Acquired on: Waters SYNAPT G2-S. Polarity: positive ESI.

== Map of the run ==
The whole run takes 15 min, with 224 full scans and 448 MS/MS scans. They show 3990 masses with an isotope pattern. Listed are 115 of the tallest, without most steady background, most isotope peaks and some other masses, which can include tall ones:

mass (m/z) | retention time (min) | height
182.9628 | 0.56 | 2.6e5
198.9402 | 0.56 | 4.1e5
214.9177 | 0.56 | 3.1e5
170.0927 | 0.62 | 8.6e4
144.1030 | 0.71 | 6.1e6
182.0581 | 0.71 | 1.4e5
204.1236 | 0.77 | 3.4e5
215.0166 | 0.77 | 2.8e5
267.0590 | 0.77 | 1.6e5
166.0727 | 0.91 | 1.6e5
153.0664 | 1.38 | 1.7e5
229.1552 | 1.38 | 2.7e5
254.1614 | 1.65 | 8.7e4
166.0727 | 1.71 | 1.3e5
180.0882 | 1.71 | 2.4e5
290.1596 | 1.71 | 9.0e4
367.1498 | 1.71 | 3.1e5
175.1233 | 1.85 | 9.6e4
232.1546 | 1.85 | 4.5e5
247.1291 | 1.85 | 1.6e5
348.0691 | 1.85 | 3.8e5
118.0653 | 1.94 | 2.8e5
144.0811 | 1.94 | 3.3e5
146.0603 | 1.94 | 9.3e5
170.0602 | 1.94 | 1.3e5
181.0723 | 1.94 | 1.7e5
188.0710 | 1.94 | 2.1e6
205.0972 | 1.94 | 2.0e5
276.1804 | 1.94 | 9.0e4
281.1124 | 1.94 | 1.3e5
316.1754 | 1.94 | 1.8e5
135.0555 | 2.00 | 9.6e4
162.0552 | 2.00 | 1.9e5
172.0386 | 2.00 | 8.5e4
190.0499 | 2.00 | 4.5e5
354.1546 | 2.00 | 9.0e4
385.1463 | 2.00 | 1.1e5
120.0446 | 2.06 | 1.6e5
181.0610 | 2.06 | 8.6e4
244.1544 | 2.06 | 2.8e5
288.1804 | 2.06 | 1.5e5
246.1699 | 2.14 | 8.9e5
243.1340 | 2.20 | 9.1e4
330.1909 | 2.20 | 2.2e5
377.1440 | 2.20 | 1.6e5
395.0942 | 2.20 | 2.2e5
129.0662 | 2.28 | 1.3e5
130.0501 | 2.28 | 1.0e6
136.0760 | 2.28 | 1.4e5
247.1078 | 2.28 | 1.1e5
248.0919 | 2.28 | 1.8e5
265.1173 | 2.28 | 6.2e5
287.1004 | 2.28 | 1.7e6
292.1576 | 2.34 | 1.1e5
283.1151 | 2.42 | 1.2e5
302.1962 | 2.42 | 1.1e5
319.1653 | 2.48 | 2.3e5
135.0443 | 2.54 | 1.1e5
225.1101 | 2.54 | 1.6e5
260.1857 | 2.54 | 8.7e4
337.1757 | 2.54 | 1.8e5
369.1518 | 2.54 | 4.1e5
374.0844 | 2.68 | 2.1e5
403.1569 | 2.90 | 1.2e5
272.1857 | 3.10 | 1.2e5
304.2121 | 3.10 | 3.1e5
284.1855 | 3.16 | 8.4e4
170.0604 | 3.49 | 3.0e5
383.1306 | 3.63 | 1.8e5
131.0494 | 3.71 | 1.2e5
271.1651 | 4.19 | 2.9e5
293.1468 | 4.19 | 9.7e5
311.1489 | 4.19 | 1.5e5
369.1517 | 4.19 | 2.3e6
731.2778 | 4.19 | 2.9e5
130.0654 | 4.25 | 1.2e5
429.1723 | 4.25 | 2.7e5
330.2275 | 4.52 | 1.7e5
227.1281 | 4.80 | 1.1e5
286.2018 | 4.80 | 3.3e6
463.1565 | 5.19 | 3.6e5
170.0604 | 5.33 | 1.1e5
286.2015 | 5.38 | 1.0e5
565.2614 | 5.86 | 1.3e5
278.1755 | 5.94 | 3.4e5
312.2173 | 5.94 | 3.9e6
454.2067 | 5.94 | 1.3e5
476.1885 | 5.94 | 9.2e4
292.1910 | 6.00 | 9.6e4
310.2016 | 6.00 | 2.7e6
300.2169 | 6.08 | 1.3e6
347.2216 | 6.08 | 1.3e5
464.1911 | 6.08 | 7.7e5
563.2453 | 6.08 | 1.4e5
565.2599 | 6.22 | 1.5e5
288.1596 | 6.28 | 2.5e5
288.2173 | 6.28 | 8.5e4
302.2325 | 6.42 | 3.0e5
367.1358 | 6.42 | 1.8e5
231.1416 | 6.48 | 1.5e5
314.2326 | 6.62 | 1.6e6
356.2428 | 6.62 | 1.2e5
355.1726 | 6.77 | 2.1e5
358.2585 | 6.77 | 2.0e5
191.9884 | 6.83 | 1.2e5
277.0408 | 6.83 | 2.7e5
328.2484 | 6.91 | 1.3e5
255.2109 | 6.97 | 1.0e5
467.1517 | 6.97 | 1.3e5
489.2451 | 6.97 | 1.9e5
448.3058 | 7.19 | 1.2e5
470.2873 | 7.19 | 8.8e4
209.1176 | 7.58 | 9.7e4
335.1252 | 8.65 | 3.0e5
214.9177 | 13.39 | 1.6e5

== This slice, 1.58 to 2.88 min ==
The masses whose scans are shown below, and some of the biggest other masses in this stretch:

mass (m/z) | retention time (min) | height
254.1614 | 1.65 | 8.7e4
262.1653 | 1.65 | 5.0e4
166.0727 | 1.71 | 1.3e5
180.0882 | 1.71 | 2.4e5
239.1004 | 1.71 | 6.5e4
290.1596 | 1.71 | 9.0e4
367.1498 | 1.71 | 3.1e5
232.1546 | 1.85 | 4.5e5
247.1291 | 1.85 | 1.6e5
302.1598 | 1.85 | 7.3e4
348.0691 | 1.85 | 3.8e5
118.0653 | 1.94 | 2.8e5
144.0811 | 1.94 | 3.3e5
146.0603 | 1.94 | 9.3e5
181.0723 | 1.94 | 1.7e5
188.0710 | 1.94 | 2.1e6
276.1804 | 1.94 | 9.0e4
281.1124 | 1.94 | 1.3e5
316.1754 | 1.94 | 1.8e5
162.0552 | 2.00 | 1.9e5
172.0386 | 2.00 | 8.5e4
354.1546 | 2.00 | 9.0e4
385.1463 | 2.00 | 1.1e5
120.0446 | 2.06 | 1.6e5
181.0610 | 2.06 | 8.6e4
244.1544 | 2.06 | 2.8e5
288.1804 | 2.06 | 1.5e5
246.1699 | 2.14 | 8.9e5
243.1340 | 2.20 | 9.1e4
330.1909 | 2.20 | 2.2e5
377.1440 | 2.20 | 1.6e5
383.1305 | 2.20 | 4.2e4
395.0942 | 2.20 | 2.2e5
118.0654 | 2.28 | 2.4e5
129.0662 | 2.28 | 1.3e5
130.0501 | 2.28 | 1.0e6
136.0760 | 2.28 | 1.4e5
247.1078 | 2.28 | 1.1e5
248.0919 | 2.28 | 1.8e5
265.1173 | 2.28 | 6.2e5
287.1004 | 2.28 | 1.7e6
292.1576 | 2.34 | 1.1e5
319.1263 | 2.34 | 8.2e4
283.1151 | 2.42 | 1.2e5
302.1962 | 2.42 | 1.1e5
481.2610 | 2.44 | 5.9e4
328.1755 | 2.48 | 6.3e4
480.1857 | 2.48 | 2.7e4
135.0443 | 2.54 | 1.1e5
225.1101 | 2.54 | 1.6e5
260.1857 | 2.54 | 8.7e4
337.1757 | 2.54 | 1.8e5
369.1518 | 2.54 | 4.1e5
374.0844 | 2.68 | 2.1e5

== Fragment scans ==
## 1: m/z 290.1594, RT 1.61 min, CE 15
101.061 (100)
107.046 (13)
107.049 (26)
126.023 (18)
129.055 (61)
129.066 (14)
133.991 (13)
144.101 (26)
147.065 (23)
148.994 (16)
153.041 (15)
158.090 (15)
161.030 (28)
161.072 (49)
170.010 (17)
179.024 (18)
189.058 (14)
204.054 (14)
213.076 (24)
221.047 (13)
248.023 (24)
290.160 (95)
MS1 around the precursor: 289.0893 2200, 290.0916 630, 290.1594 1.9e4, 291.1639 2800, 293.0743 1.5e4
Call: Tentative composition C13H24NO6+. This scan alone may not settle the call.

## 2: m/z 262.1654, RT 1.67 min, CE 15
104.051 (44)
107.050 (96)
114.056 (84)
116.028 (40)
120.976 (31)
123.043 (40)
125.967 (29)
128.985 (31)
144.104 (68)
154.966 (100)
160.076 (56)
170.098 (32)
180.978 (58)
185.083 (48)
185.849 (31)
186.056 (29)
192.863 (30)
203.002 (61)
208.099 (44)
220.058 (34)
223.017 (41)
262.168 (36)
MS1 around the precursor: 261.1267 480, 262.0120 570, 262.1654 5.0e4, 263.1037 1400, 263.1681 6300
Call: Fragments with one fitting formula: 114.056 C5H8NO2+.

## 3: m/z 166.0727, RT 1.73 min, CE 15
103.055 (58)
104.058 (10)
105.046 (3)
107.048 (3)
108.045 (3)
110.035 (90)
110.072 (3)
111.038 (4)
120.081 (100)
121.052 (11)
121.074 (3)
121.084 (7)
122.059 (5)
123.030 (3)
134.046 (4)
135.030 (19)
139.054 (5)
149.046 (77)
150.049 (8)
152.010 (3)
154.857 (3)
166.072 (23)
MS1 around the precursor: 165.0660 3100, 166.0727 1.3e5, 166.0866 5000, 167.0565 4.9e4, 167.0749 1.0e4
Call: Ion C6H8N5O+, likely [M+H]+ of C6H7N5O; structure open. (p = 0.98). Likely class: Imidazopyrimidines.
Possible structures for C6H7N5O [M+H]+ (probability): 1-Methylguanine, Cn1c(N)nc2nc[nH]c2c1=O: 0.19; 2-(methylamino)-1,7-dihydropurin-6-one, CNc1nc2nc[nH]c2c(=O)[nH]1: 0.06; Cn1c(=O)[nH]c2[nH]cnc2c1=N: 0.05; something else: 0.70
Assigned peaks: 110.035 = C4H4N3O+; 121.052 = C5H5N4+; 135.030 = C5H3N4O+; 149.046 = C6H5N4O+; 166.072 = C6H8N5O+ precursor

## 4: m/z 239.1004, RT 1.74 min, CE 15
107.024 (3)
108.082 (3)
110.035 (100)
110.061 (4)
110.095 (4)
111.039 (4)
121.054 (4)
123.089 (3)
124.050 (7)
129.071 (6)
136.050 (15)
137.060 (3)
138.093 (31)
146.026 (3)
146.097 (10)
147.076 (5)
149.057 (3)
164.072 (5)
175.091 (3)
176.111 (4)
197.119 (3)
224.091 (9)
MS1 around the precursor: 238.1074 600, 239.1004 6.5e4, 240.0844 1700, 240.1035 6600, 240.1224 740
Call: Fragments with one fitting formula: 138.093 C8H12NO+.

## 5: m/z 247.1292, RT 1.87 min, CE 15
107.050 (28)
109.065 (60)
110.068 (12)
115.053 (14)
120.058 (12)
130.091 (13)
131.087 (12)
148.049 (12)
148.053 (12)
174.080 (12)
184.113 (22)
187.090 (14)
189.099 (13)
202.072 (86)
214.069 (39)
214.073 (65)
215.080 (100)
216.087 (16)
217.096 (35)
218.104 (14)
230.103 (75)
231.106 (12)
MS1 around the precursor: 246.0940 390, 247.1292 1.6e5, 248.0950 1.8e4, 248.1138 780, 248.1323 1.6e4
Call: Tentative composition C10H19N2O5+. This scan alone may not settle the call. (p = 0.68).
Assigned peaks: 107.050 = C7H7O+; 109.065 = C7H9O+; 202.072 = C8H12NO5+; 216.087 = C9H14NO5+; 218.104 = C9H16NO5+; 230.103 = C10H16NO5+

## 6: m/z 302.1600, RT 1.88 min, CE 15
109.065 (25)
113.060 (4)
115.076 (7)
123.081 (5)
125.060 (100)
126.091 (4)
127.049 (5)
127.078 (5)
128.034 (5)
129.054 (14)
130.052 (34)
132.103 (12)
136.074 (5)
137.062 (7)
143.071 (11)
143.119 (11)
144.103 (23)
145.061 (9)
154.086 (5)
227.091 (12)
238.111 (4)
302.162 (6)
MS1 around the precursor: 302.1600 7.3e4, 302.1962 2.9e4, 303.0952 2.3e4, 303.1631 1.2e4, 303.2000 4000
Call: Tentative composition C14H24NO6+. This scan alone may not settle the call. (p = 0.80).
Assigned peaks: 109.065 = C7H9O+; 113.060 = C6H9O2+; 115.076 = C6H11O2+; 123.081 = C8H11O+; 125.060 = C7H9O2+; 128.034 = C5H6NO3+; 129.054 = C6H9O3+; 132.103 = C6H14NO2+; 143.071 = C7H11O3+; 144.103 = C7H14NO2+; 154.086 = C8H12NO2+; 227.091 = C11H15O5+; 302.162 = C14H24NO6+ precursor

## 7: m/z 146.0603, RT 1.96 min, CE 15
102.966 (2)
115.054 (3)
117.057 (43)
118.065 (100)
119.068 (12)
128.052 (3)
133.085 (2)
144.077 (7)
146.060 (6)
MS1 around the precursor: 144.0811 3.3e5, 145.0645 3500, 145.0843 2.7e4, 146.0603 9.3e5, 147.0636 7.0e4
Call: Composition C9H8NO+; not identified further. Possibly formed in the source. (p = 0.97).
Assigned peaks: 118.065 = C8H8N+; 146.060 = C9H8NO+ precursor

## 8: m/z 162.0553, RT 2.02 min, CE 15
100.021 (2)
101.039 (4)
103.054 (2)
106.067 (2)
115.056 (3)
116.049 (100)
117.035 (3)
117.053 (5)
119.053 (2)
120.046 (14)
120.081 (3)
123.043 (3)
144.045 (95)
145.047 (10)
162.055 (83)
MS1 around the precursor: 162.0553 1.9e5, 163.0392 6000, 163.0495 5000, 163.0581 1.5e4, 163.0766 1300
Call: Ion C9H8NO2+, likely [M+H]+ of C9H7NO2; structure open. (p = 0.94).
Possible structures for C9H7NO2 [M+H]+ (probability): 2,4-Quinolinediol, Oc1cc(O)c2ccccc2n1: 0.17; 2,8-Quinolinediol, O=c1ccc2cccc(O)c2[nH]1: 0.06; quinoline-2,6-diol, Oc1ccc2nc(O)ccc2c1: 0.04; 7-hydroxy-1H-quinolin-2-one, O=c1ccc2ccc(O)cc2[nH]1: 0.04; something else: 0.69
Assigned peaks: 116.049 = C8H6N+; 120.046 = C7H6NO+; 144.045 = C9H6NO+; 162.055 = C9H8NO2+ precursor

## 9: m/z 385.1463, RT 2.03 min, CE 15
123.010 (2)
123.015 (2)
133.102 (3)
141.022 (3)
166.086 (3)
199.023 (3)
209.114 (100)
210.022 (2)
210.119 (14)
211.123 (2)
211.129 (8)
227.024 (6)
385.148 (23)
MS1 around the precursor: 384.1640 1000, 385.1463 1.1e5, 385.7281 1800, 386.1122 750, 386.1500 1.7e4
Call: Tentative composition C16H26NaO9+. This spectrum alone may not be enough to confirm it. (p = 0.75).
Assigned peaks: 209.114 = C10H18NaO3+; 211.129 = C10H20NaO3+; 385.148 = C16H26NaO9+ precursor

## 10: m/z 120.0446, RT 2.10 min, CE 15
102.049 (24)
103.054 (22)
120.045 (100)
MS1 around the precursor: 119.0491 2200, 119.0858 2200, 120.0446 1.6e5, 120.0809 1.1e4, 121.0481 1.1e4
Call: Elutes with scan 8, which has this ion among its fragments, so it may be a piece broken off in the ion source. Going by this scan only: Tentative composition C7H6NO+. Possibly formed in the source.

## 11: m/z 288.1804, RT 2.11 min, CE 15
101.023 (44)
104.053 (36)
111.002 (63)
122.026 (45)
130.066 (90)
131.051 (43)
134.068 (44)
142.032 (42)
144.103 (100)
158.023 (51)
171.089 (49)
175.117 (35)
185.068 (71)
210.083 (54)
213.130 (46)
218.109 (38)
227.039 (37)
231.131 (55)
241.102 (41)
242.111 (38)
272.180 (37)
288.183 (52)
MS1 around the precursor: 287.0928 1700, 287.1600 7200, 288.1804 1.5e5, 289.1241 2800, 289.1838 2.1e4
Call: Fragments with one fitting formula: 130.066 C9H8N+. Commonly read as 130.066 (indole methylene), though other structures fit.

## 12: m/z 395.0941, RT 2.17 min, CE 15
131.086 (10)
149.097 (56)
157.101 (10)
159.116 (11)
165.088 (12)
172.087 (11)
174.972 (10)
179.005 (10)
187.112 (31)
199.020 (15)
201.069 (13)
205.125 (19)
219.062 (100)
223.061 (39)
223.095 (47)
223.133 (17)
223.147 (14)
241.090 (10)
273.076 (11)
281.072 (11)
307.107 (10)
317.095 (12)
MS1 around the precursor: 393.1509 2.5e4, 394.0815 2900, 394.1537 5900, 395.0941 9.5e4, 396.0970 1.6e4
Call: Tentative composition C16H20NaO10+. This scan alone may not settle the call. (p = 0.90).
Assigned peaks: 131.086 = C10H11+; 149.097 = C10H13O+; 157.101 = C12H13+; 165.088 = C8H14NaO2+; 187.112 = C13H15O+; 199.020 = C6H8NaO6+; 219.062 = C10H12NaO4+; 223.061 = C11H11O5+; 223.095 = C10H16NaO4+

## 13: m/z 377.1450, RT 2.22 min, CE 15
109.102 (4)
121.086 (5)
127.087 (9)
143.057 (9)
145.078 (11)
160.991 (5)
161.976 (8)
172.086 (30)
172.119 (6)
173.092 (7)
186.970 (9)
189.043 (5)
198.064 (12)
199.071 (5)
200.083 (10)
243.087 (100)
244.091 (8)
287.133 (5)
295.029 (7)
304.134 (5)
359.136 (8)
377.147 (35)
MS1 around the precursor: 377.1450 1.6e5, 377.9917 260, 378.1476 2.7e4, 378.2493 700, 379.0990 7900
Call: Tentatively Riboflavin, Cc1cc2nc3c(=O)[nH]c(=O)nc-3n(CC(O)C(O)C(O)CO)c2cc1C (C17H20N4O6, [M+H]+). (p = 0.63). Likely class: Pteridines and derivatives.
Possible structures for C17H20N4O6 [M+H]+ (probability): Riboflavin, Cc1cc2nc3c(=O)[nH]c(=O)nc-3n(CC(O)C(O)C(O)CO)c2cc1C: 0.63; Cc1cc2nc(-c3nnco3)c(=O)n(CC(O)C(O)C(O)CO)c2cc1C: 0.13; Cc1cc2nc3[nH]c(=O)n(CC(O)C(O)C(O)CO)c(=O)c3nc2cc1C: 0.07; something else: 0.17
Assigned peaks: 109.102 = C8H13+; 121.086 = C5H13O3+; 127.087 = C6H11N2O+; 143.057 = C4H7N4O2+; 172.086 = C10H10N3+; 359.136 = C17H19N4O5+; 377.147 = C17H21N4O6+ precursor

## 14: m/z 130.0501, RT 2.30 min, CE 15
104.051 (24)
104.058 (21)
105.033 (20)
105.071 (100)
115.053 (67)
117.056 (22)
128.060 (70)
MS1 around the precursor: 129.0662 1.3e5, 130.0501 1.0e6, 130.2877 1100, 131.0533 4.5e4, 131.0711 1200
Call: Tentative composition C5H8NO3+. This scan alone may not settle the call. Some main peaks are unassigned, so the spectrum may be mixed.

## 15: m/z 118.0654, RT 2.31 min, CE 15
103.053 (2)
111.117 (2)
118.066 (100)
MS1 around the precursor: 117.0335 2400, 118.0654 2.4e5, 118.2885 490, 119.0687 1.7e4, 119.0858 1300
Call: Tentative composition C8H8N+. This ion alone may not settle the call.

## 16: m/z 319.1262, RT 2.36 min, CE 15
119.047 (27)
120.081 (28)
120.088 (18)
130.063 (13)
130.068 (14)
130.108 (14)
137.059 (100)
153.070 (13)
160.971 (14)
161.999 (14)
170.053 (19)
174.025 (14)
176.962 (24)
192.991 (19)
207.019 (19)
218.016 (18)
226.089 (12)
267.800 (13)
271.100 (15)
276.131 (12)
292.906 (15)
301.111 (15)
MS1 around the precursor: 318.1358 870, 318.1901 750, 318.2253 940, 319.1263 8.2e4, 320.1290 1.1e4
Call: Composition C14H20N2NaO5+; not identified further. This scan alone may not settle the call.

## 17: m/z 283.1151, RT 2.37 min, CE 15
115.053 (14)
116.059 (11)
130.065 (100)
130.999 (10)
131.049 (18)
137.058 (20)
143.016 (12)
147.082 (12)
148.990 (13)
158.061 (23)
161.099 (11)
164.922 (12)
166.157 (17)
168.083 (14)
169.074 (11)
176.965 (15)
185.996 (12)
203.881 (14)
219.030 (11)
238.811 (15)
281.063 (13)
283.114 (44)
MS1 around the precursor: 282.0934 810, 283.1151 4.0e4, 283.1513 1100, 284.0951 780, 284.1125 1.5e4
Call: Mass differences fit C6H10O4 to 137.058.

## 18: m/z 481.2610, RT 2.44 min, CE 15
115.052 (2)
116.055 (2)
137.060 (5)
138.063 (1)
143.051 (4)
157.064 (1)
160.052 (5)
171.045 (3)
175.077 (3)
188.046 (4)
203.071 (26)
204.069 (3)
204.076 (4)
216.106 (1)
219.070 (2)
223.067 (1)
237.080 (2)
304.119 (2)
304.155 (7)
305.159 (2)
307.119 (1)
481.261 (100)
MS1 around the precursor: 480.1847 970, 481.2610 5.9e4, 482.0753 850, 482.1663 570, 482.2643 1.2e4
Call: [M+Na]+ of C20H42O11, probably decaethylene glycol, OCCOCCOCCOCCOCCOCCOCCOCCOCCOCCO. (p = 0.79). Likely class: Organooxygen compounds. This ion alone may not settle the call.
Assigned peaks: 137.060 = C8H9O2+; 143.051 = C10H7O+; 157.064 = C11H9O+; 171.045 = C11H7O2+; 175.077 = C11H11O2+; 203.071 = C12H11O3+; 481.261 = C20H42NaO11+ precursor

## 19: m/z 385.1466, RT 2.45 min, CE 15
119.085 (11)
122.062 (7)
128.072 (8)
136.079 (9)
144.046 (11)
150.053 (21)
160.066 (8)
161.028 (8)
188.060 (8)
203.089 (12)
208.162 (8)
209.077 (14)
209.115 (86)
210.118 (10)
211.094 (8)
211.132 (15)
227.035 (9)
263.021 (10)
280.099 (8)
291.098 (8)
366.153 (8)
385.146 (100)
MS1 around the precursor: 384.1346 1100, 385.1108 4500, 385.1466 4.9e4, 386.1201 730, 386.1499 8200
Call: Tentative composition C16H26NaO9+. This scan alone may not settle the call. (p = 0.79).
Assigned peaks: 203.089 = C7H16NaO5+; 209.077 = C9H14NaO4+; 209.115 = C10H18NaO3+; 211.094 = C9H16NaO4+; 385.146 = C16H26NaO9+ precursor

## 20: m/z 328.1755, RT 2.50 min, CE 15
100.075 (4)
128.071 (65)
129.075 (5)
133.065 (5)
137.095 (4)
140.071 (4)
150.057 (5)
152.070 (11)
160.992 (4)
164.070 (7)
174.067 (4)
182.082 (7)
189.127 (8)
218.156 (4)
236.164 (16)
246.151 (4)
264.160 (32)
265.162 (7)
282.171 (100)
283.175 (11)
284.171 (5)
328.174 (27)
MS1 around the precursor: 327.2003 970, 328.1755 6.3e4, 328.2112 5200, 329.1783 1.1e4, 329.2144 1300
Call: Ion C16H26NO6+, likely [M+H]+ of C16H25NO6; structure open. (p = 0.84). Likely class: Carboxylic acids and derivatives.
Assigned peaks: 128.071 = C6H10NO2+; 133.065 = C9H9O+; 137.095 = C9H13O+; 152.070 = C8H10NO2+; 164.070 = C9H10NO2+; 182.082 = C9H12NO3+; 189.127 = C13H17O+; 236.164 = C14H22NO2+; 246.151 = C15H20NO2+; 264.160 = C15H22NO3+; 282.171 = C15H24NO4+; 328.174 = C16H26NO6+ precursor

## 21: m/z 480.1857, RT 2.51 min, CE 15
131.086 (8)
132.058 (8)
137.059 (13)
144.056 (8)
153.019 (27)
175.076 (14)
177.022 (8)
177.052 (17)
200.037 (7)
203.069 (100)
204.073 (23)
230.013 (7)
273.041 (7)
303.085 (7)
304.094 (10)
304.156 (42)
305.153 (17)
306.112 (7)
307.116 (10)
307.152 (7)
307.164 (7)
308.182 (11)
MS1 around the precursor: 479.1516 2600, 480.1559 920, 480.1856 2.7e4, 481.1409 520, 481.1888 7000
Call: Mass differences fit C6H8O6 to 304.156. Fragments with one fitting formula: 131.086 C10H11+.

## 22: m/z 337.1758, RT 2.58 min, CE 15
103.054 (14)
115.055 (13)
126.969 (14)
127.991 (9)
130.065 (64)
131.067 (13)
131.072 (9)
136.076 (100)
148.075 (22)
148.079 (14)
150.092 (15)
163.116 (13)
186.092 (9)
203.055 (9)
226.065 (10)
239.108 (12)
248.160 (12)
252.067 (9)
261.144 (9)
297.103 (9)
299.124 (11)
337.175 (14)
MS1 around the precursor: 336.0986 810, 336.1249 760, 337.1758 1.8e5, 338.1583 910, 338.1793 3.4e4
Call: Tentative composition C17H25N2O5+. This ion alone may not settle the call. (p = 0.73).
Assigned peaks: 103.054 = C8H7+; 115.055 = C9H7+; 130.065 = C9H8N+; 136.076 = C8H10NO+; 148.075 = C9H10NO+; 150.092 = C9H12NO+; 186.092 = C12H12NO+; 239.108 = C16H15O2+; 261.144 = C11H21N2O5+; 337.175 = C17H25N2O5+ precursor

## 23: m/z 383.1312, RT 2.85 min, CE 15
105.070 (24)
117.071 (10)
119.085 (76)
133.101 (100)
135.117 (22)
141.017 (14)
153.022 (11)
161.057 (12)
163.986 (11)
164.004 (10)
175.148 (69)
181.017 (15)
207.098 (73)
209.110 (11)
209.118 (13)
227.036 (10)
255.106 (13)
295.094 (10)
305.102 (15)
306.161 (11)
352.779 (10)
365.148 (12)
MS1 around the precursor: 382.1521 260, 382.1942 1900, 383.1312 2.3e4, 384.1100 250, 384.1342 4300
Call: Mass differences fit C6H8O6 to 207.098. Fragments with one fitting formula: 117.071 C9H9+, 105.070 C8H9+.

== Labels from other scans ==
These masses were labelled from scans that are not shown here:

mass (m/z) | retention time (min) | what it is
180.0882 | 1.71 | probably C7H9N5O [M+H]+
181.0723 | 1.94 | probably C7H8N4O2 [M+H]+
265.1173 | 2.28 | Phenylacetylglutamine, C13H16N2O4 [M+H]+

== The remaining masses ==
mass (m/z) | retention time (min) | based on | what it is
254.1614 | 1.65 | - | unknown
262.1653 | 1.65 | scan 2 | unknown
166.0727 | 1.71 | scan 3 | probably C6H7N5O [M+H]+
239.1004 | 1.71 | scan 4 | unknown
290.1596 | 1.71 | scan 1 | tentatively C13H24NO6+
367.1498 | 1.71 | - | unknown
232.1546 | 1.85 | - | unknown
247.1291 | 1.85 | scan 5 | tentatively C10H19N2O5+
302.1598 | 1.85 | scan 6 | tentatively C14H24NO6+
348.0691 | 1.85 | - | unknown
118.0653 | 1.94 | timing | probably an in-source fragment of the molecule that gives 146.0603 (C9H8NO+)
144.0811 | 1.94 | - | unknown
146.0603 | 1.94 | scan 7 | probably C9H8NO+
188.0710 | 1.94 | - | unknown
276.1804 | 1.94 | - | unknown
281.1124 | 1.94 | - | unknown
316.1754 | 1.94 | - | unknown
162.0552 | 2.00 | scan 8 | probably C9H7NO2 [M+H]+
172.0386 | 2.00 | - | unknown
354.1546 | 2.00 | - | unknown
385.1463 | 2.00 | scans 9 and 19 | tentatively C16H26NaO9+
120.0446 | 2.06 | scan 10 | tentatively C7H6NO+
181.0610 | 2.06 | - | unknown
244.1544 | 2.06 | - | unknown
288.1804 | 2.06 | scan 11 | unknown
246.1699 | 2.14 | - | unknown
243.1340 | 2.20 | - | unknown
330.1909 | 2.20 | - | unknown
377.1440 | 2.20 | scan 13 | tentatively Riboflavin, C17H20N4O6 [M+H]+
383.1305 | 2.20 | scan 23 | unknown
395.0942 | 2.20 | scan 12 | tentatively C16H20NaO10+
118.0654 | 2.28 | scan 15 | tentatively C8H8N+
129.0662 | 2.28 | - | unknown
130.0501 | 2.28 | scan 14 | tentatively C5H8NO3+ (the spectrum may be mixed)
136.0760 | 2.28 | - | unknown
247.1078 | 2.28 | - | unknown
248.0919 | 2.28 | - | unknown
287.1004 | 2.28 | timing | probably [M+Na]+ of the molecule that gives 265.1173 (Phenylacetylglutamine)
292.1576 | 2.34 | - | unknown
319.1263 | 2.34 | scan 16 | probably C14H20N2NaO5+
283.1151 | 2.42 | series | likely a PEG-type polymer or detergent, in a series 44.026 Da apart in neutral mass
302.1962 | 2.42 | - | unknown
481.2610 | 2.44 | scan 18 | likely decaethylene glycol, C20H42O11 [M+Na]+, usually a lab contaminant
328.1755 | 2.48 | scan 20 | probably C16H25NO6 [M+H]+
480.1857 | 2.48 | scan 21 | unknown
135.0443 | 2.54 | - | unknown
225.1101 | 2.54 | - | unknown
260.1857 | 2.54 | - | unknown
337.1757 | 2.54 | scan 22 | tentatively C17H25N2O5+
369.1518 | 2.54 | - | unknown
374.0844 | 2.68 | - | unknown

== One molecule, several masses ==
- At 2.28 min, 2 masses probably come from one molecule, Phenylacetylglutamine (C13H16N2O4): 265.1173 [M+H]+ and 287.1004 [M+Na]+.